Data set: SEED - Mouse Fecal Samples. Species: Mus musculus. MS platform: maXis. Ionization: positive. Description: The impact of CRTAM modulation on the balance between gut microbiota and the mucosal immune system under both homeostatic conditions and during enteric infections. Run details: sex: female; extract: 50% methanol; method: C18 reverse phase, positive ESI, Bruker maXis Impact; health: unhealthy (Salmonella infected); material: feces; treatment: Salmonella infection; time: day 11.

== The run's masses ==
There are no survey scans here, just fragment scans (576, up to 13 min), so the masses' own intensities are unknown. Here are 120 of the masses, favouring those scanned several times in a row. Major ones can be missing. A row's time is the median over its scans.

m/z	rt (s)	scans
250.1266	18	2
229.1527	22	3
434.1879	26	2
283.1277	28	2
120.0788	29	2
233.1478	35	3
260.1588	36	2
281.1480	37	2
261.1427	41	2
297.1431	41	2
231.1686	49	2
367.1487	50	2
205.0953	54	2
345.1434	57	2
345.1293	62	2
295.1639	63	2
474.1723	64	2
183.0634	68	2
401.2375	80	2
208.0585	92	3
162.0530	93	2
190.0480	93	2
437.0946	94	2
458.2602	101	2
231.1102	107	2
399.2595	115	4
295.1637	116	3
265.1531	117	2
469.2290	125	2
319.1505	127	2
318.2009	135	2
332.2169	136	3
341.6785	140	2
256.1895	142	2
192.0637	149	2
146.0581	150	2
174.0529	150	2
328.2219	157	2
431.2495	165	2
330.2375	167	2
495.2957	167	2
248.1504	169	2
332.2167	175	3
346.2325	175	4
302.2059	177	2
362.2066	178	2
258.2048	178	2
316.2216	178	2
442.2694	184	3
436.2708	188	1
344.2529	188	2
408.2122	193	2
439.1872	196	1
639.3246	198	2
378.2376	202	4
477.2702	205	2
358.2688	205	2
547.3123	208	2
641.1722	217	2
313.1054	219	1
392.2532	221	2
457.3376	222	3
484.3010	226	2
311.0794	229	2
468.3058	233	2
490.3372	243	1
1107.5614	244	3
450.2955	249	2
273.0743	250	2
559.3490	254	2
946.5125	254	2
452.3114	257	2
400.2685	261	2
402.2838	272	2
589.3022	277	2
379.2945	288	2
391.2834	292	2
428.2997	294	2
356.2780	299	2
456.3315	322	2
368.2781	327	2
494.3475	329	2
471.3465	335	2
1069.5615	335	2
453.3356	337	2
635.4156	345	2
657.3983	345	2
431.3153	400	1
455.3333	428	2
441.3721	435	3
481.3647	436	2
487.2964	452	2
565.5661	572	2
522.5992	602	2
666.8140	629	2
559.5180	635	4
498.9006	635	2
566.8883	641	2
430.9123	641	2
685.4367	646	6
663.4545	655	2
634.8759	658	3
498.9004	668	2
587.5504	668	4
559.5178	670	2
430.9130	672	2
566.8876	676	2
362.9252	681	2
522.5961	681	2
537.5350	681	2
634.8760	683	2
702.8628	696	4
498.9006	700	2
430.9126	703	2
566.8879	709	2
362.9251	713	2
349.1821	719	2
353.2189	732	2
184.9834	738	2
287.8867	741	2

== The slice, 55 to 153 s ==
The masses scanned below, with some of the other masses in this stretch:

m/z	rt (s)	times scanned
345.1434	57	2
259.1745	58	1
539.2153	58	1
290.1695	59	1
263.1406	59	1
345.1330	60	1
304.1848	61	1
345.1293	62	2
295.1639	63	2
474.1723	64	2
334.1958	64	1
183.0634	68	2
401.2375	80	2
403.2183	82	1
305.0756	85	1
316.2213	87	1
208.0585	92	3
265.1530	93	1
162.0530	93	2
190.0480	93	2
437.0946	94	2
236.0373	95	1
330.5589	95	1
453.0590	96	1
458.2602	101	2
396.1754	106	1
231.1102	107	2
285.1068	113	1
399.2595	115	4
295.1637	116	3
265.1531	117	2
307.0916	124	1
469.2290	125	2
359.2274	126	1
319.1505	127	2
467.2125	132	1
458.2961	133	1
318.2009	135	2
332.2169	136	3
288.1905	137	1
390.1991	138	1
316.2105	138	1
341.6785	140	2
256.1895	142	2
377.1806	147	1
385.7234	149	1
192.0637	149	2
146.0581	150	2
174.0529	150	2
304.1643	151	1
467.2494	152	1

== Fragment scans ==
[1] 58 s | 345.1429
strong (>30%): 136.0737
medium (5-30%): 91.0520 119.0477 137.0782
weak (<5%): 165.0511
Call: Fragment formulas: 136.0737 C8H10NO+, 119.0477 C8H7O+, 91.0520 C7H7+. [M+H]+ of C18H20N2O5. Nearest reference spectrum Tyr-Tyr, NC(Cc1ccc(O)cc1)C(=O)NC(Cc1ccc(O)cc1)C(=O)O; the fit is partial, so an isomer is as likely. Class: Carboxylic acids and derivatives.

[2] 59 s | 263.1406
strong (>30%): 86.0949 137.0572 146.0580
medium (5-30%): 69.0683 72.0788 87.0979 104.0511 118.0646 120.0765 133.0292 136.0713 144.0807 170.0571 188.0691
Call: Low-mass fragments fit 118.0646 C8H8N+, 86.0949 C5H12N+, 72.0788 C4H10N+, 69.0683 C5H9+. Commonly read as 86.0949 (leucine or isoleucine immonium), though other structures fit. Ranked ion formulas (unconfirmed): C11H23N2O3S+ 0.17. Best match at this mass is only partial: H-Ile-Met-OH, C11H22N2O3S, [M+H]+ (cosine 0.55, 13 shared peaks).

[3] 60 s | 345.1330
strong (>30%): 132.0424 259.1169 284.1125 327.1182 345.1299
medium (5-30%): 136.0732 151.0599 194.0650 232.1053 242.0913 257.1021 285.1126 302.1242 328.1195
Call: Neutral losses: H2O to 327.1182, HNCO to 302.1242. Ranked ion formulas (unconfirmed): C20H17N4O2+ 0.21.

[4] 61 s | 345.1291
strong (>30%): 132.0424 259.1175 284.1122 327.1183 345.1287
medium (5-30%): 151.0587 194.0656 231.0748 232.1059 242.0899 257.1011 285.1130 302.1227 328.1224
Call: Neutral losses: H2O to 327.1183, HNCO to 302.1227.

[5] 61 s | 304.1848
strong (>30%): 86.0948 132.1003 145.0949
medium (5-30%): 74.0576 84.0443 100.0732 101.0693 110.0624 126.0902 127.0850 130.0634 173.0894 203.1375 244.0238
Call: Fragments: 145.0949 C6H13N2O2+, 132.1003 C6H14NO2+, 86.0948 C5H12N+. Likely formula C13H25N3O5 ([M+H]+, ion C13H26N3O5+). Estimated probability 0.88.
Chance of each structure for C13H25N3O5 [M+H]+:
- Thr-Ala-Leu, CC(C)CC(NC(=O)C(C)NC(=O)C(N)C(C)O)C(=O)O (0.10)
- Thr-Ala-Ile, CCC(C)C(NC(=O)C(C)NC(=O)C(N)C(C)O)C(=O)O (0.10)
- none of these (0.80)

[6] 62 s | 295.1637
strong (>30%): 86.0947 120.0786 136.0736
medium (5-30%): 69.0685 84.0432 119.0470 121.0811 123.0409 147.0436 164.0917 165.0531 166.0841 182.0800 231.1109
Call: Fragments: 136.0736 C8H10NO+, 120.0786 C8H10N+, 86.0947 C5H12N+. [M+H]+ of C15H22N2O4; a weak lead is H-Leu-Tyr-OH, CC(C)CC(N)C(=O)NC(Cc1ccc(O)cc1)C(=O)O or something close to it. Estimated probability 0.54. Likely class: Carboxylic acids and derivatives.

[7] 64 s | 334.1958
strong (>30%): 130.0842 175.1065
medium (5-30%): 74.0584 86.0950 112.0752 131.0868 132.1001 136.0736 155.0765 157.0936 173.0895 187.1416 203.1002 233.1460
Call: Low-mass fragments fit 86.0950 C5H12N+, 74.0584 C3H8NO+. Ranked ion formulas (unconfirmed): C14H28N3O6+ 0.15.

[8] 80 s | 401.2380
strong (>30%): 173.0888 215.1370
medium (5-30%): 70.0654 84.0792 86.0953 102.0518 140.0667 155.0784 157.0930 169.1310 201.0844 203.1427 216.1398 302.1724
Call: Peaks explained: 215.1370 C10H19N2O3+, 173.0888 C7H13N2O3+. Likely formula C18H32N4O6 ([M+H]+, ion C18H33N4O6+). Estimated probability 0.80.
Chance of each structure for C18H32N4O6 [M+H]+:
- CC(C)C(NC(=O)C1CCCN1C(=O)C(NC(=O)C(N)CO)C(C)C)C(=O)O (in silico) (0.07)
- CC(C)C(N)C(=O)NC(CO)C(=O)N1CCCC1C(=O)NC(C(=O)O)C(C)C (in silico) (0.05)
- none of these (0.88)

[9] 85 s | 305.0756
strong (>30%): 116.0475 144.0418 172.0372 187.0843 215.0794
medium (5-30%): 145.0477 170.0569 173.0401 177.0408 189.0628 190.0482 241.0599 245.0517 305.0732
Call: Neutral losses: C2H4O2 to 245.0517, CH2O2 + H2O to 241.0599. Fragments: 172.0372 C10H6NO2+, 144.0418 C9H6NO+. [M+H]+ of C14H12N2O6; a weak lead is 2-(2-oxo-1,2-dihydroquinoline-4-carboxamido)succinic acid, O=C(O)CC(NC(=O)c1cc(O)nc2ccccc12)C(=O)O or something close to it. Estimated probability 0.50. Likely class: Carboxylic acids and derivatives.
Chance of each structure for C14H12N2O6 [M+H]+:
- 2-(2-oxo-1,2-dihydroquinoline-4-carboxamido)succinic acid, O=C(O)CC(NC(=O)c1cc(O)nc2ccccc12)C(=O)O (0.30)
- none of these (0.70)

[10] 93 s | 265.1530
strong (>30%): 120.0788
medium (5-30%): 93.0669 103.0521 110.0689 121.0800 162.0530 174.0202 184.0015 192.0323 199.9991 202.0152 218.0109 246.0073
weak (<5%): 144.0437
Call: Likely Phenylalanylvaline, CC(C)C(NC(=O)C(N)Cc1ccccc1)C(=O)O or a close isomer (C14H20N2O3, [M+H]+). Estimated probability 0.74. Likely class: Carboxylic acids and derivatives. A better scan would help confirm this.

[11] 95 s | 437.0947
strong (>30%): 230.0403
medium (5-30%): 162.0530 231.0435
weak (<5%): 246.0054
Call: Ion formula probably C20H18N2NaO8+. Estimated probability 0.87.

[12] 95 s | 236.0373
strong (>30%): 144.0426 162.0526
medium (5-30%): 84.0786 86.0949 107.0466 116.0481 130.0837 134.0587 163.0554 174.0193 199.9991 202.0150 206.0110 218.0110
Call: Low-mass fragments fit 116.0481 C8H6N+. Ranked ion formulas (unconfirmed): C11H10NO3S+ 0.25.

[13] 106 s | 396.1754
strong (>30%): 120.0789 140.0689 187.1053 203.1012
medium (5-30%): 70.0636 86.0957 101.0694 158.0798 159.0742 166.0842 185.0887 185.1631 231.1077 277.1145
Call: Fragment formulas: 203.1012 C8H15N2O4+, 187.1053 C8H15N2O3+, 140.0689 C7H10NO2+. Likely Thr-Glu-Phe, CC(O)C(N)C(=O)NC(CCC(=O)O)C(=O)NC(Cc1ccccc1)C(=O)O or a close isomer (C18H25N3O7, [M+H]+). Estimated probability 0.75.

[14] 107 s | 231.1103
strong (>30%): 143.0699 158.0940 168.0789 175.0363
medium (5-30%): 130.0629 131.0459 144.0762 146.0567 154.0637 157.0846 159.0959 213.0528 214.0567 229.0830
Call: Peaks explained: 168.0789 C12H10N+, 158.0940 C11H12N+, 154.0637 C11H8N+, 130.0629 C9H8N+. [M+H]+ of C13H14N2O2; best candidate, uncertain: Tetrahydroharman-3-carboxylic acid, CC1NC(C(=O)O)Cc2c1[nH]c1ccccc21. Estimated probability 0.70. Likely class: Harmala alkaloids.
Chance of each structure for C13H14N2O2 [M+H]+:
- Tetrahydroharman-3-carboxylic acid, CC1NC(C(=O)O)Cc2c1[nH]c1ccccc21 (0.70)
- CC1c2c([nH]c3ccccc23)CNC1C(=O)O (0.04)
- none of these (0.26)

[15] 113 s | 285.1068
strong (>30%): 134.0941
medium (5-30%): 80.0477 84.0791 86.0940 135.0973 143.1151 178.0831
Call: Low-mass fragments fit 86.0940 C5H12N+, 84.0791 C5H10N+. Commonly read as 84.0791 (lysine or pipecolate immonium), though other structures fit. Ranked ion formulas (unconfirmed): C12H17N2O6+ 0.64. The first would be C12H16N2O6 as [M+H]+.

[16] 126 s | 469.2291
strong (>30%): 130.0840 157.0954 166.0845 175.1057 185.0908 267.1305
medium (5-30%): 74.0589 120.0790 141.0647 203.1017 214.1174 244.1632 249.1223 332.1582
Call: Low-mass fragments fit 74.0589 C3H8NO+. Ranked ion formulas (unconfirmed): C26H33N2O6+ 0.10.

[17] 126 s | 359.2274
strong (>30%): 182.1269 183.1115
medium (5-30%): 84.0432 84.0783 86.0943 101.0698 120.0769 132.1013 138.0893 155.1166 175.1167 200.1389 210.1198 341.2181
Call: Peaks explained: 183.1115 C9H15N2O2+, 182.1269 C9H16N3O+, 138.0893 C8H12NO+, 132.1013 C6H14NO2+, 86.0943 C5H12N+, 84.0432 C4H6NO+. [M+H]+ of C16H30N4O5; a weak lead is Gln-Val-Leu, CC(C)CC(NC(=O)C(NC(=O)C(N)CCC(N)=O)C(C)C)C(=O)O or something close to it. Estimated probability 0.52.
Chance of each structure for C16H30N4O5 [M+H]+:
- Gln-Val-Leu, CC(C)CC(NC(=O)C(NC(=O)C(N)CCC(N)=O)C(C)C)C(=O)O (0.37)
- Gln-Val-Ile, CCC(C)C(NC(=O)C(NC(=O)C(N)CCC(N)=O)C(C)C)C(=O)O (0.11)
- none of these (0.52)

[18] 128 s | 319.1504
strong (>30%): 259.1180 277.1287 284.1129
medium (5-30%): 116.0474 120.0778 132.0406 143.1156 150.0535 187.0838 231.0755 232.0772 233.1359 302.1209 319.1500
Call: Neutral losses: NH3 to 302.1209, H2O + NH3 to 284.1129. Ion formula probably C14H19N6O3+. A better scan would help confirm this. Estimated probability 0.75.

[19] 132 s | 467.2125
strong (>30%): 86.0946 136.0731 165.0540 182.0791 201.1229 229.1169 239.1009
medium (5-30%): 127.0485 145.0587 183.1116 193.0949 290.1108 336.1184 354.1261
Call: Likely formula C21H30N4O8 ([M+H]+, ion C21H31N4O8+). A better scan would help confirm this. Estimated probability 0.90.
Chance of each structure for C21H30N4O8 [M+H]+:
- CC(N)C(=O)NC(CCC(=O)O)C(=O)NC(C(=O)NC(Cc1ccccc1)C(=O)O)C(C)O (0.17)
- none of these (0.83)

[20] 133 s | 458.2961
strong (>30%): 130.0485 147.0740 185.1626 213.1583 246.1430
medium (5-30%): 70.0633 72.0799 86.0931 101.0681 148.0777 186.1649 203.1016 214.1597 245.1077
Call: [M+H]+ of C21H39N5O6; a weak lead is CCC(C)C(NC(=O)C(NC(=O)C(N)C(C)C)C(C)C)C(=O)NC(CCC(N)=O)C(=O)O or something close to it. Estimated probability 0.51.

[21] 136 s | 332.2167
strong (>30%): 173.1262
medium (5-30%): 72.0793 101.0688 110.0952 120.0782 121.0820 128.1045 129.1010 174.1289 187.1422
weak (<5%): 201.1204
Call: Assigned ions: 173.1262 C8H17N2O2+, 129.1010 C6H13N2O+, 128.1045 C7H14NO+, 101.0688 C4H9N2O+. Likely formula C15H29N3O5 ([M+H]+, ion C15H30N3O5+). Estimated probability 1.00. Likely class: Carboxylic acids and derivatives.
Chance of each structure for C15H29N3O5 [M+H]+:
- Thr-Val-Ile, CCC(C)C(NC(=O)C(NC(=O)C(N)C(C)O)C(C)C)C(=O)O (0.19)
- Thr-Val-Leu, CC(C)CC(NC(=O)C(NC(=O)C(N)C(C)O)C(C)C)C(=O)O (0.17)
- none of these (0.64)

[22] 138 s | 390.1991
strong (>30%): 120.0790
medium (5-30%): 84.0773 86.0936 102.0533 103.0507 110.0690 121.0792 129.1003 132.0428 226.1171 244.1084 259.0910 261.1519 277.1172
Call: Ion formula probably C18H29N3NaO5+. Another ion of the same compound would help confirm this. Estimated probability 0.68.

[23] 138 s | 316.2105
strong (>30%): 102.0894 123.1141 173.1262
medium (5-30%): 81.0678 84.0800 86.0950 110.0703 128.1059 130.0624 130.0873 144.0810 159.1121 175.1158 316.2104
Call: Fragment formulas: 130.0624 C9H8N+, 128.1059 C7H14NO+, 123.1141 C9H15+, 102.0894 C5H12NO+, 86.0950 C5H12N+, 81.0678 C6H9+. Ion formula probably C16H30NO5+. Estimated probability 0.68.
Chance of each structure for C16H29NO5 [M+H]+:
- COC(=O)CCC(=O)OCCN1C(C)(C)CC(O)CC1(C)C (0.24)
- CC1(C)CC(OC(=O)CCCC(=O)O)CC(C)(C)N1CCO (in silico) (0.05)
- C=C(CC(=O)OC)OOCCN1C(C)(C)CC(O)CC1(C)C (0.04)
- none of these (0.67)

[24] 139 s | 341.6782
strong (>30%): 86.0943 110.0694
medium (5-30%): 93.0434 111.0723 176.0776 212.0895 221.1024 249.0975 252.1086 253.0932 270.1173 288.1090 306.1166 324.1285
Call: Low-mass fragments fit 86.0943 C5H12N+. Commonly read as 86.0943 (leucine or isoleucine immonium), though other structures fit.

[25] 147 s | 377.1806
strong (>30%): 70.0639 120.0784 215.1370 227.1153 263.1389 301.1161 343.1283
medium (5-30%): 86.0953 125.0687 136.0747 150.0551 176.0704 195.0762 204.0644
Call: Fragments: 301.1161 C16H17N2O4+, 227.1153 C14H15N2O+, 120.0784 C8H10N+, 70.0639 C4H8N+. [M+H]+ of C18H24N4O5; a weak lead is Asn-Pro-Phe, NC(=O)CC(N)C(=O)N1CCCC1C(=O)NC(Cc1ccccc1)C(=O)O or something close to it. Estimated probability 0.67.

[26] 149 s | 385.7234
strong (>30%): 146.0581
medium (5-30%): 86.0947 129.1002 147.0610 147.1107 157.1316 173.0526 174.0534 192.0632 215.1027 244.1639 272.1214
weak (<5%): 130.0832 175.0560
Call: Low-mass fragments fit 173.0526 C6H9N2O4+, 86.0947 C5H12N+. Commonly read as 86.0947 (leucine or isoleucine immonium), though other structures fit.

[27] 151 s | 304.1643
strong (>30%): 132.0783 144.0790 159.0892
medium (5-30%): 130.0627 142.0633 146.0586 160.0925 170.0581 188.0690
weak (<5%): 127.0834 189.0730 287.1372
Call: Fragment formulas: 159.0892 C10H11N2+, 132.0783 C9H10N+. Likely tryptophylvaline, CC(C)C(NC(=O)C(N)Cc1c[nH]c2ccccc12)C(=O)O or a close isomer (C16H21N3O3, [M+H]+). Estimated probability 0.71.

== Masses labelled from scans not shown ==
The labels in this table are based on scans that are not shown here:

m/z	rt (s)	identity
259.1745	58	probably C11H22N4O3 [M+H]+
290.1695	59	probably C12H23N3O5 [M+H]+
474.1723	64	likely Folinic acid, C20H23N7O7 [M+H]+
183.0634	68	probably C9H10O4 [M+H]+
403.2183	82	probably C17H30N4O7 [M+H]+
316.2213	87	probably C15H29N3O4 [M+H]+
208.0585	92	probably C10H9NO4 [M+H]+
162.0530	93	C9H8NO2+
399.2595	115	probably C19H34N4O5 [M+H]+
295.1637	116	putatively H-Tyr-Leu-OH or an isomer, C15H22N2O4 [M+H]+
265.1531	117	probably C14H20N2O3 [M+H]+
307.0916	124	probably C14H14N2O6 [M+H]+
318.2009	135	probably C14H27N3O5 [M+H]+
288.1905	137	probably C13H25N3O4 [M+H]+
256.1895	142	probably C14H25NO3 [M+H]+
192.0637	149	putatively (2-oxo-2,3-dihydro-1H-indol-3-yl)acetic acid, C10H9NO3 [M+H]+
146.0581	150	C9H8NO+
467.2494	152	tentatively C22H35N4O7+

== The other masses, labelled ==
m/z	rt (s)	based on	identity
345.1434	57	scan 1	tentatively Tyr-Tyr or an isomer, C18H20N2O5 [M+H]+
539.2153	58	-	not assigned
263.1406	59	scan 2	not assigned
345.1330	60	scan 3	not assigned
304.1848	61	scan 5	probably C13H25N3O5 [M+H]+
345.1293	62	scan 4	not assigned
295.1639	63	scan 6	tentatively H-Leu-Tyr-OH or an isomer, C15H22N2O4 [M+H]+
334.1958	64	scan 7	not assigned
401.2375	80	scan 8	probably C18H32N4O6 [M+H]+
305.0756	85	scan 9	tentatively 2-(2-oxo-1,2-dihydroquinoline-4-carboxamido)succinic acid or an isomer, C14H12N2O6 [M+H]+
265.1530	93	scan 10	likely Phenylalanylvaline or an isomer, C14H20N2O3 [M+H]+
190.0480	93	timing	probably [M+H-H2O]+ of the molecule that gives 208.0585 (C10H9NO4)
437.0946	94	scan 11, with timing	probably [2M+Na]+ of the molecule that gives 208.0585 (C10H9NO4)
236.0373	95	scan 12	not assigned
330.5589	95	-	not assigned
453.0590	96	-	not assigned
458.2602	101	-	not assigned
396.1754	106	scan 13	likely Thr-Glu-Phe or an isomer, C18H25N3O7 [M+H]+
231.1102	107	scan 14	tentatively Tetrahydroharman-3-carboxylic acid, C13H14N2O2 [M+H]+
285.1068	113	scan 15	not assigned
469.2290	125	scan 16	not assigned
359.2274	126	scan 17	tentatively Gln-Val-Leu or an isomer, C16H30N4O5 [M+H]+
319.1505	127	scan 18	tentatively C14H19N6O3+
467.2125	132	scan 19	probably C21H30N4O8 [M+H]+
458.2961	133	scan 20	tentatively CCC(C)C(NC(=O)C(NC(=O)C(N)C(C)C)C(C)C)C(=O)NC(CCC(N)=O)C(=O)O or an isomer, C21H39N5O6 [M+H]+
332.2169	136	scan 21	probably C15H29N3O5 [M+H]+
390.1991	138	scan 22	tentatively C18H29N3NaO5+
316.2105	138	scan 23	tentatively C16H30NO5+
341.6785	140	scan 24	not assigned
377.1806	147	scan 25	tentatively Asn-Pro-Phe or an isomer, C18H24N4O5 [M+H]+
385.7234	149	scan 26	not assigned
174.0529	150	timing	probably [M+H-H2O]+ of the molecule that gives 192.0637 (putatively (2-oxo-2,3-dihydro-1H-indol-3-yl)acetic acid)
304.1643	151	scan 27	likely tryptophylvaline or an isomer, C16H21N3O3 [M+H]+

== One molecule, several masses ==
- At 92 s, 3 masses probably come from one molecule, C10H9NO4: 208.0585 [M+H]+, 190.0480 [M+H-H2O]+ and 437.0946 [2M+Na]+.
- At 149 s, 2 masses probably come from one molecule, putatively (2-oxo-2,3-dihydro-1H-indol-3-yl)acetic acid (C10H9NO3): 192.0637 [M+H]+ and 174.0529 [M+H-H2O]+.